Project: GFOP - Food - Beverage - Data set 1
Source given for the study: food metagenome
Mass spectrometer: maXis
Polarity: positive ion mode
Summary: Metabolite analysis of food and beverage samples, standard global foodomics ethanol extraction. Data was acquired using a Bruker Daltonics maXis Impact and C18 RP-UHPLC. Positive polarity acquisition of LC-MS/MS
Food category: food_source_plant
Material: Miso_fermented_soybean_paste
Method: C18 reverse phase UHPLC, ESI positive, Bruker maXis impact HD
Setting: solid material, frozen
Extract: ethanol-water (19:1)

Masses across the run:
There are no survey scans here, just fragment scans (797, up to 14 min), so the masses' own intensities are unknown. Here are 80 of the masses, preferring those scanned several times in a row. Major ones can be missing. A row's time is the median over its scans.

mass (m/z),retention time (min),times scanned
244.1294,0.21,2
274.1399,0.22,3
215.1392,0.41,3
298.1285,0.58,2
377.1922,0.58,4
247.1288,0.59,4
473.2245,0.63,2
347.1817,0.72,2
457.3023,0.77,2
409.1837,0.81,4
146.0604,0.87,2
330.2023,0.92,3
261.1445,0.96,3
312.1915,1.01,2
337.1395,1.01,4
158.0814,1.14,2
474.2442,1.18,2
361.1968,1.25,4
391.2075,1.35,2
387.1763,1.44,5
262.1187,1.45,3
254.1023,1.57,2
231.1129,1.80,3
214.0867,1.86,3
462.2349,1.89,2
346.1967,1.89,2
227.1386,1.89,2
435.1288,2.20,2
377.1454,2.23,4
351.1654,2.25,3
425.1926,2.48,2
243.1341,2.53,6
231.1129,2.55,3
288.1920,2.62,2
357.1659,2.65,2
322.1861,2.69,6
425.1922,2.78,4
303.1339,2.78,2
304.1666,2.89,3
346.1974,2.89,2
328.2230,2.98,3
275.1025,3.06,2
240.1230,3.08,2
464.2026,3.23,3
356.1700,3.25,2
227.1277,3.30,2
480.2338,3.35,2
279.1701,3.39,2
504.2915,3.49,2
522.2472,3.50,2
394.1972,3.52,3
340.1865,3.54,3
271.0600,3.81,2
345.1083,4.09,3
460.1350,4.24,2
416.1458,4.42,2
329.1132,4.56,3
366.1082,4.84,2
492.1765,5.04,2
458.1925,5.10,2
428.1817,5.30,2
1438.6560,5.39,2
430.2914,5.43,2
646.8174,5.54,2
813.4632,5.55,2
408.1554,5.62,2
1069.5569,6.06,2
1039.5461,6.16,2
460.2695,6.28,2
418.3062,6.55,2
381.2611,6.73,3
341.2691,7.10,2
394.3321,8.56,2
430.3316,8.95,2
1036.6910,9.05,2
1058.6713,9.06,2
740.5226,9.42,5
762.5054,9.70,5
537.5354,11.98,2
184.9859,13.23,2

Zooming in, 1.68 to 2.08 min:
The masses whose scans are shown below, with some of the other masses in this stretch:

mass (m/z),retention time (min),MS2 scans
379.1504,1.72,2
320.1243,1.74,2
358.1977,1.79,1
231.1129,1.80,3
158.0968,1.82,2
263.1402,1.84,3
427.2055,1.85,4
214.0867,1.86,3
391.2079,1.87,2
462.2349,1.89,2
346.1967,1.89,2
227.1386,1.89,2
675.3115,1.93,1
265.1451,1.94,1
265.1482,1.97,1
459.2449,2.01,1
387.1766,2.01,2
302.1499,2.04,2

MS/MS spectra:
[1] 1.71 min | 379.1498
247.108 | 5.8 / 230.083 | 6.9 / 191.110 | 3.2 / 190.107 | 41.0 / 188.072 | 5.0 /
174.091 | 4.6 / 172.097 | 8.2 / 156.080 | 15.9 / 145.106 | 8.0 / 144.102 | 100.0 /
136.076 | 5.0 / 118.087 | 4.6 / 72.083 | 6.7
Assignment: Tentative composition C18H23N2O7+. This scan alone may not settle the call. Estimated probability 0.74.
Peak formulas, by exact mass: 118.087 C5H12NO2+ | 136.076 C8H10NO+ | 144.102 C7H14NO2+ | 156.080 C11H10N+ | 172.097 C8H14NO3+ | 174.091 C11H12NO+ | 190.107 C8H16NO4+ | 247.108 C13H15N2O3+

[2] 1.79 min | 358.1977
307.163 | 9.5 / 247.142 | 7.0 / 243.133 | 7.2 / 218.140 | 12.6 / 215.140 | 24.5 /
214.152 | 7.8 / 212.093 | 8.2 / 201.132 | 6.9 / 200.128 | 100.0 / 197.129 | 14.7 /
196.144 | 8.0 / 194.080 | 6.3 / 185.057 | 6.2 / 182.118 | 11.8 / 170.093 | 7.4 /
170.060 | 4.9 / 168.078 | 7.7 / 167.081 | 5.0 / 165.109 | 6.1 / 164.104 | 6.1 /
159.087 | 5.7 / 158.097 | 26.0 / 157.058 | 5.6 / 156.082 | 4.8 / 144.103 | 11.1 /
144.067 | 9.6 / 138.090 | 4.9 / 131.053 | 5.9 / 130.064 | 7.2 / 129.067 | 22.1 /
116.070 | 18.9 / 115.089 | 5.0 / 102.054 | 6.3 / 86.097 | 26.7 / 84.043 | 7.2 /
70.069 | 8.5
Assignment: Tentative composition C16H28N3O6+. The call may need more than this one scan. Estimated probability 0.66.
Peak formulas, by exact mass: 86.097 C5H12N+ | 116.070 C5H10NO2+ | 129.067 C5H9N2O2+ | 144.067 C6H10NO3+ | 144.103 C7H14NO2+ | 158.097 C11H12N+ | 164.104 C5H14N3O3+ | 167.081 C8H11N2O2+ | 168.078 C7H10N3O2+ | 170.060 C11H8NO+ | 170.093 C7H12N3O2+ | 182.118 C10H16NO2+ | 185.057 C7H9N2O4+ | 197.129 C10H17N2O2+ | 212.093 C10H14NO4+ | 215.140 C10H19N2O3+ | 218.140 C10H20NO4+

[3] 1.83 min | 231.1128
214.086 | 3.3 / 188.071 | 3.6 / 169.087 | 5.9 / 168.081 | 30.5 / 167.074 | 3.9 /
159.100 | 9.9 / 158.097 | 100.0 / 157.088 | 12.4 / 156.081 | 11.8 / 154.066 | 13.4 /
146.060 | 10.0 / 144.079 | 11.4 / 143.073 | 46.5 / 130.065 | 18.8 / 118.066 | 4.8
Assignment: C13H14N2O2, seen as [M+H]+. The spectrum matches Tetrahydroharman-3-carboxylic acid, CC1NC(C(=O)O)Cc2c1[nH]c1ccccc21 (MSI level 2).
Peak formulas, by exact mass: 118.066 C8H8N+ | 130.065 C9H8N+ indolylmethyl (quinolinium) | 143.073 C10H9N+• | 146.060 C9H8NO+ | 154.066 C11H8N+ | 156.081 C11H10N+ | 157.088 C11H11N+• | 158.097 C11H12N+ | 168.081 C12H10N+ | 188.071 C11H10NO2+

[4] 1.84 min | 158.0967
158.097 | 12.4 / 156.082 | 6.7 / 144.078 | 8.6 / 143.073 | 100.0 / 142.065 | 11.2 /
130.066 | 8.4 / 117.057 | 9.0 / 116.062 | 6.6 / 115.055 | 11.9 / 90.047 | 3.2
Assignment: Composition C11H12N+; not identified further. Possibly formed in the source. Estimated probability 1.00.
Peak formulas, by exact mass: 115.055 C9H7+ | 130.066 C9H8N+ | 142.065 C10H8N+ | 143.073 C10H9N+• | 158.097 C11H12N+ precursor

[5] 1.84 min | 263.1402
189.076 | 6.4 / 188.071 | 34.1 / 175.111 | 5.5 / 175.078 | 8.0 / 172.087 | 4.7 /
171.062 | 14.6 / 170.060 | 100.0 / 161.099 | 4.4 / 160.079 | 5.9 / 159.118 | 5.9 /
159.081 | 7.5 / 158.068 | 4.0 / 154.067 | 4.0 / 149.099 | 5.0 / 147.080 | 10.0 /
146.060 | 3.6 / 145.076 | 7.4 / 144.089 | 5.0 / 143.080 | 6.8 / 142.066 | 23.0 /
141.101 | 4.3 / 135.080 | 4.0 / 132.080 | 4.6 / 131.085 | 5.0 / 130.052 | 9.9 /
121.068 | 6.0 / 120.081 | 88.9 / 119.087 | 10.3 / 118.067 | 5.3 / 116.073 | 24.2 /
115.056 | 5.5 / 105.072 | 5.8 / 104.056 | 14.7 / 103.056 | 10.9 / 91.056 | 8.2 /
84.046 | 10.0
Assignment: Fragments with one fitting formula: 145.076 C9H9N2+, 142.066 C10H8N+, 120.081 C8H10N+.

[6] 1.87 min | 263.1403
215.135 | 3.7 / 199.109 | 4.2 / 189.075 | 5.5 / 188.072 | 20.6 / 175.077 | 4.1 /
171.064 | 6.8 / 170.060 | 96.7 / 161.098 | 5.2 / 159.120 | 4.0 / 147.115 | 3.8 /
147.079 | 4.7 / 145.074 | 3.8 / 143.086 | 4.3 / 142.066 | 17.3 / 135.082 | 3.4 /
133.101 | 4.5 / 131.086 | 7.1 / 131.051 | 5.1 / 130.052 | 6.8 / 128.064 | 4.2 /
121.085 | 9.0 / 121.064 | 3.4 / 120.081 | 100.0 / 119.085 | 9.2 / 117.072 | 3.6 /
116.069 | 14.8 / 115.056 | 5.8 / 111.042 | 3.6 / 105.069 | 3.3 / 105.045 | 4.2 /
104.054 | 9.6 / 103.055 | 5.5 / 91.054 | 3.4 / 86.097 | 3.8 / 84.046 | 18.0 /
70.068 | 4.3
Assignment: Fragments with one fitting formula: 142.066 C10H8N+, 131.086 C10H11+, 120.081 C8H10N+.

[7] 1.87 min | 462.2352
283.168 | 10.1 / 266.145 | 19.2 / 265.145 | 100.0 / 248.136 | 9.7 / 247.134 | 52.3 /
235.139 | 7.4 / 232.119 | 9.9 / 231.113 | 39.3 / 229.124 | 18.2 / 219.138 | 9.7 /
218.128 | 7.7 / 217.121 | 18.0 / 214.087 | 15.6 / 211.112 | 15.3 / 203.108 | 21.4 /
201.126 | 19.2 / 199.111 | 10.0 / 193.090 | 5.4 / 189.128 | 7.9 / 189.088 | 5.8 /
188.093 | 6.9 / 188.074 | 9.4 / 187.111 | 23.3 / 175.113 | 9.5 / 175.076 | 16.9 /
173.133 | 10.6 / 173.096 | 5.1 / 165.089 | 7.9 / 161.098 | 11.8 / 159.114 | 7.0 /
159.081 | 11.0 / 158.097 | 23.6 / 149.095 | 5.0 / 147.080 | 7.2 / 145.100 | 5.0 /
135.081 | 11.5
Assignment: Tentative composition C21H36NO10+. This scan alone may not settle the call. Estimated probability 0.77.
Peak formulas, by exact mass: 135.081 C9H11O+ | 147.080 C10H11O+ | 158.097 C11H12N+ | 159.081 C11H11O+ | 161.098 C11H13O+ | 173.096 C12H13O+ | 173.133 C13H17+ | 175.076 C11H11O2+ | 188.093 C8H14NO4+ | 189.128 C13H17O+ | 203.108 C13H15O2+ | 211.112 C15H15O+ | 214.087 C13H12NO2+ | 247.134 C15H19O3+ | 265.145 C15H21O4+

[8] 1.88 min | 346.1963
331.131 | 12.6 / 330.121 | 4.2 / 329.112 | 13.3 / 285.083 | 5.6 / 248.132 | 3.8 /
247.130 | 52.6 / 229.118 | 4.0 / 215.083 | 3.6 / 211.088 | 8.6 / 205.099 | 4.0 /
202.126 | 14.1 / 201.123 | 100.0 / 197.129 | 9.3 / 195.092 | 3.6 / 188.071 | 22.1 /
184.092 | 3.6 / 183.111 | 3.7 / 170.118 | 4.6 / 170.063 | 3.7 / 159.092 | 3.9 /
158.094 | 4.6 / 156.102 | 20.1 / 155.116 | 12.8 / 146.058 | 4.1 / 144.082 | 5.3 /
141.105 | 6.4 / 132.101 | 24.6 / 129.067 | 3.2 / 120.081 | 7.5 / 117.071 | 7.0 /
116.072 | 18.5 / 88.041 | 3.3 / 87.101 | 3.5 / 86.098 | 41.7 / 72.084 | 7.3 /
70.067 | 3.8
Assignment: Likely formula C15H27N3O6 ([M+H]+, ion C15H28N3O6+). This scan alone may not settle the call. Estimated probability 0.87.
Peak formulas, by exact mass: 116.072 C5H10NO2+ | 117.071 C9H9+ | 120.081 C8H10N+ | 132.101 C6H14NO2+ | 156.102 C8H14NO2+ | 158.094 C6H12N3O2+ | 170.118 C9H16NO2+ | 188.071 C11H10NO2+ | 197.129 C10H17N2O2+ | 201.123 C9H17N2O3+ | 247.130 C10H19N2O5+

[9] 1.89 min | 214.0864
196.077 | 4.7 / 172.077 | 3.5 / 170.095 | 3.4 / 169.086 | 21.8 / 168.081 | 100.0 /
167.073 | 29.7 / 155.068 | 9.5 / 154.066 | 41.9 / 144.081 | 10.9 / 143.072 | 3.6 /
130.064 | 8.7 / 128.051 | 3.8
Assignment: Appears at about the same time as scan 3, and the two masses fit one molecule, C13H14N2O2, as [M+H]+ there and [M+H-NH3]+ here. That would make the ion C13H12NO2+.
Peak formulas, by exact mass: 144.081 C10H10N+ | 154.066 C11H8N+ | 167.073 C12H9N+• | 168.081 C12H10N+ | 196.077 C13H10NO+
Structure candidates for C13H11NO2 [M+H]+, most likely first: 5-(1H-indol-3-yl)penta-2,4-dienoic acid, O=C(O)C=CC=Cc1c[nH]c2ccccc12, p=0.05 | 2-(3H-pyrrolo[1,2-a]indol-3-yl)acetic acid, O=C(O)CC1C=Cn2c1cc1ccccc12, p=0.05 | something else, p=0.90

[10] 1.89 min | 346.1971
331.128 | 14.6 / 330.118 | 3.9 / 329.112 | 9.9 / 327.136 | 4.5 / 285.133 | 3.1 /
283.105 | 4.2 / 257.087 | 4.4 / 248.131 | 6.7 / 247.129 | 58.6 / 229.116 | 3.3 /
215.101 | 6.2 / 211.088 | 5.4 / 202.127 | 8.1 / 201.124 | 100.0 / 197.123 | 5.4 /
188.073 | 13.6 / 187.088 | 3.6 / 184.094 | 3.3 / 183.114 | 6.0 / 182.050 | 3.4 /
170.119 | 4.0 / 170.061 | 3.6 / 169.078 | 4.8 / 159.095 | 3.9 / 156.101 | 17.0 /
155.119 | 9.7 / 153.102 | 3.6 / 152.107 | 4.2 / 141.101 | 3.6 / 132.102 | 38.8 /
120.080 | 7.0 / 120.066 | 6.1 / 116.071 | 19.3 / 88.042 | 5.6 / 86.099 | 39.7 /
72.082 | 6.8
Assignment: Likely formula C15H27N3O6 ([M+H]+, ion C15H28N3O6+). Estimated probability 0.77.
Peak formulas, by exact mass: 116.071 C5H10NO2+ | 120.066 C4H10NO3+ | 132.102 C6H14NO2+ | 152.107 C9H14NO+ | 155.119 C8H15N2O+ | 183.114 C9H15N2O2+ | 201.124 C9H17N2O3+ | 247.129 C10H19N2O5+
Structure candidates for C15H27N3O6 [M+H]+, most likely first: Leu-Asp-Val, CC(C)CC(N)C(=O)NC(CC(=O)O)C(=O)NC(C(=O)O)C(C)C, p=0.15 | Asp-Ile-Val, CCC(C)C(NC(=O)C(N)CC(=O)O)C(=O)NC(C(=O)O)C(C)C, p=0.13 | Val-Asp-Leu, CC(C)CC(NC(=O)C(CC(=O)O)NC(=O)C(N)C(C)C)C(=O)O, p=0.08 | Asp-Leu-Val, CC(C)CC(NC(=O)C(N)CC(=O)O)C(=O)NC(C(=O)O)C(C)C, p=0.08 | Val-Glu-Val, CC(C)C(N)C(=O)NC(CCC(=O)O)C(=O)NC(C(=O)O)C(C)C, p=0.06 | something else, p=0.50

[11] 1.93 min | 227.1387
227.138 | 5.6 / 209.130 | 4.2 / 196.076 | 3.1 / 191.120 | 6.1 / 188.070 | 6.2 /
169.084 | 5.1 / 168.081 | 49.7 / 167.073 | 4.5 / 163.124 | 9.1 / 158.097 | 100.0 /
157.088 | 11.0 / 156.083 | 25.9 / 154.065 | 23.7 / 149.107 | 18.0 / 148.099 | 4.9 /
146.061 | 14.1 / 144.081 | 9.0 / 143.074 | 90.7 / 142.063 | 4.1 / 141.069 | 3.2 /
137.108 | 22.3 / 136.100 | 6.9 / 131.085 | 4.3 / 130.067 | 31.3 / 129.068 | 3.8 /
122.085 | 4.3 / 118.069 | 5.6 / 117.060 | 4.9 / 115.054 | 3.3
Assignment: Composition C11H19N2O3+; not identified further. This scan alone may not settle the call.

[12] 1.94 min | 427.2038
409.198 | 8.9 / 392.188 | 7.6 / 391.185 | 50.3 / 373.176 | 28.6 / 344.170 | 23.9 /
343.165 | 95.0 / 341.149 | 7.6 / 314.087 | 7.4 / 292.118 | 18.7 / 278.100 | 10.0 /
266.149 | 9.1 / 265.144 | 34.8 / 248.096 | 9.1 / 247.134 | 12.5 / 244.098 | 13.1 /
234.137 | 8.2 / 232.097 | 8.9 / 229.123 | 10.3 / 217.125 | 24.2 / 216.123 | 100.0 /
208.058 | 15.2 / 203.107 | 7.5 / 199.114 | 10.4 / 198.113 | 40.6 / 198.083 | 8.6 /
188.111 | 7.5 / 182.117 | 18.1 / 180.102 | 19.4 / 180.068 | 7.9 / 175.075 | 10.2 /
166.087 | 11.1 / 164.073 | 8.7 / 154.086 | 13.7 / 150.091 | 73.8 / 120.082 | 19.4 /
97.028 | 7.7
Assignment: Fragments with one fitting formula: 166.087 C9H12NO2+.

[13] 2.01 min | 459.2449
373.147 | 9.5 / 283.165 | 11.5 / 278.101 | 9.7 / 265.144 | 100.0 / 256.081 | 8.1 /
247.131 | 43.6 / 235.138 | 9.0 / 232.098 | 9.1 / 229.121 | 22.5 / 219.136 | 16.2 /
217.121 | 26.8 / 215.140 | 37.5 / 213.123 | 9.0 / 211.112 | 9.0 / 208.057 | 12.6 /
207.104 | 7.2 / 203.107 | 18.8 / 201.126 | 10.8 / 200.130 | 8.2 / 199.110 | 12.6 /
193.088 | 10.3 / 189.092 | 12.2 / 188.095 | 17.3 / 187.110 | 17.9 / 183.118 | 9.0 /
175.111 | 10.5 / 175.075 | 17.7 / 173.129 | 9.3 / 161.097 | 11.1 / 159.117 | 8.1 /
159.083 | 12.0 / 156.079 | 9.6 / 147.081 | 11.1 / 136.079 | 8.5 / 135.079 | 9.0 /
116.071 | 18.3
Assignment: Likely formula C20H34N4O8 ([M+H]+, ion C20H35N4O8+). Estimated probability 0.83. Class: Polypeptides. This scan alone may not settle the call.
Peak formulas, by exact mass: 116.071 C5H10NO2+ | 147.081 C10H11O+ | 159.117 C12H15+ | 161.097 C11H13O+ | 173.129 C8H17N2O2+ | 175.075 C11H11O2+ | 175.111 C10H13N3+• | 183.118 C14H15+ | 187.110 C11H13N3+• | 188.095 C11H12N2O+• | 189.092 C12H13O2+ | 200.130 C10H18NO3+ | 201.126 C12H15N3+• | 203.107 C13H15O2+ | 208.057 C5H10N3O6+ | 211.112 C15H15O+ | 213.123 C10H17N2O3+ | 215.140 C10H19N2O3+ | 217.121 C12H15N3O+• | 229.121 C13H15N3O+• | 232.098 C13H14NO3+ | 247.131 C13H17N3O2+• | 265.144 C15H21O4+ | 283.165 C14H23N2O4+
Structure candidates for C20H34N4O8 [M+H]+, most likely first: CCC(C)C(NC(=O)C(N)CCC(=O)O)C(=O)N1CCCC1C(=O)NC(C(=O)O)C(C)O (in silico), p=0.13 | CC(C)CC(NC(=O)C(N)CCC(=O)O)C(=O)N1CCCC1C(=O)NC(C(=O)O)C(C)O (in silico), p=0.03 | something else, p=0.84

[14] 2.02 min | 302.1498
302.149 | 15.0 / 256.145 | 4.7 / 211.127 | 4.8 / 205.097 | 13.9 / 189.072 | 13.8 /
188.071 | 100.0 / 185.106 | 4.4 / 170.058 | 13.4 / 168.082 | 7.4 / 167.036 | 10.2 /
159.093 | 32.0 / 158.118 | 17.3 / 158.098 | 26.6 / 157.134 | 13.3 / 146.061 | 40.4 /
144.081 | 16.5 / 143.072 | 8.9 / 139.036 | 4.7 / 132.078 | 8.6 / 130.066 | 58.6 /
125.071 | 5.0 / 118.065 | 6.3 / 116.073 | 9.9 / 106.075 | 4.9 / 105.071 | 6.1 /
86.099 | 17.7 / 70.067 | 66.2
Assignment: [M+H]+ of C16H19N3O3; a weak lead is prolyltryptophan, O=C(O)C(Cc1c[nH]c2ccccc12)NC(=O)C1CCCN1 or something close to it. Estimated probability 0.63.
Peak formulas, by exact mass: 105.071 C8H9+ | 118.065 C8H8N+ | 125.071 C6H9N2O+ | 130.066 C9H8N+ | 132.078 C4H10N3O2+ | 144.081 C10H10N+ | 146.061 C9H8NO+ | 158.098 C11H12N+ | 158.118 C8H16NO2+ | 159.093 C10H11N2+ | 168.082 C12H10N+ | 188.071 C11H10NO2+ | 205.097 C11H13N2O2+ | 256.145 C15H18N3O+ | 302.149 C16H20N3O3+ precursor

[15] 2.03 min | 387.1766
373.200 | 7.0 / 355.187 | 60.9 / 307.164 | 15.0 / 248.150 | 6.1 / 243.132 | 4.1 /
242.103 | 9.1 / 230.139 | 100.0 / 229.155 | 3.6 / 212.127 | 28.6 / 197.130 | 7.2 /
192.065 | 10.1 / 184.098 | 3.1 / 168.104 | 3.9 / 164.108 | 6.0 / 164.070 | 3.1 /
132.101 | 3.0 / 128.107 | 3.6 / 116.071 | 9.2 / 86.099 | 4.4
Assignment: Fragments with one fitting formula: 164.108 C10H14NO+, 116.071 C5H10NO2+. Tentative formulas, best first: C17H27N2O8+, score 0.33.

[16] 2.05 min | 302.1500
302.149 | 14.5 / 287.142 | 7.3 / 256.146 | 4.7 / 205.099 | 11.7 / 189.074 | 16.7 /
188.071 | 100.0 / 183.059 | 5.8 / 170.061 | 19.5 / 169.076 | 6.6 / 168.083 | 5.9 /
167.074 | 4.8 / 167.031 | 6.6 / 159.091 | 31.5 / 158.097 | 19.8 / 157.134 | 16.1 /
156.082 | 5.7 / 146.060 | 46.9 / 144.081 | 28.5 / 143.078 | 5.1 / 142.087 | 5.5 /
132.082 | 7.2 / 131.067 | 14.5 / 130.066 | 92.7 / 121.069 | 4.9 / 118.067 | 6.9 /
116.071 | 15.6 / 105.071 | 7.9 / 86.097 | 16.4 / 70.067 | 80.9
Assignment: [M+H]+ of C16H19N3O3; a weak lead is prolyltryptophan, O=C(O)C(Cc1c[nH]c2ccccc12)NC(=O)C1CCCN1 or something close to it. Estimated probability 0.63.
Peak formulas, by exact mass: 86.097 C5H12N+ | 105.071 C8H9+ | 116.071 C5H10NO2+ | 130.066 C9H8N+ | 142.087 C7H12NO2+ | 144.081 C10H10N+ | 146.060 C9H8NO+ | 156.082 C11H10N+ | 158.097 C11H12N+ | 169.076 C11H9N2+ | 170.061 C11H8NO+ | 188.071 C11H10NO2+ | 205.099 C11H13N2O2+ | 256.146 C15H18N3O+ | 302.149 C16H20N3O3+ precursor

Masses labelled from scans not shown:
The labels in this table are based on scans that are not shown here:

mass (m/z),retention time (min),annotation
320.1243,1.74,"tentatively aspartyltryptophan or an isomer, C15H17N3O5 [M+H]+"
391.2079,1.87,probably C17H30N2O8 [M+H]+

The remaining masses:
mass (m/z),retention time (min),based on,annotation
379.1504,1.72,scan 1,tentatively C18H23N2O7+
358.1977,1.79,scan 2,tentatively C16H28N3O6+
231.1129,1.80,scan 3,"putatively Tetrahydroharman-3-carboxylic acid, C13H14N2O2 [M+H]+"
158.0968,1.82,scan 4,C11H12N+
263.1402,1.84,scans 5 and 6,no label
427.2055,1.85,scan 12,no label
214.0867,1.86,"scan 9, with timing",probably [M+H-NH3]+ of the molecule that gives 231.1129 (putatively Tetrahydroharman-3-carboxylic acid)
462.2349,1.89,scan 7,tentatively C21H36NO10+
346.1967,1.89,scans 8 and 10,probably C15H27N3O6 [M+H]+
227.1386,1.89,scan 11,probably C11H19N2O3+
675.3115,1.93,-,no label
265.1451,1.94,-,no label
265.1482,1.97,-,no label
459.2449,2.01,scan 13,probably C20H34N4O8 [M+H]+
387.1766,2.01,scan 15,no label
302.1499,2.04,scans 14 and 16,"tentatively prolyltryptophan or an isomer, C16H19N3O3 [M+H]+"

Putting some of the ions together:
- At 1.80 min, 2 masses probably come from one molecule, putatively Tetrahydroharman-3-carboxylic acid (C13H14N2O2): 231.1129 [M+H]+ and 214.0867 [M+H-NH3]+.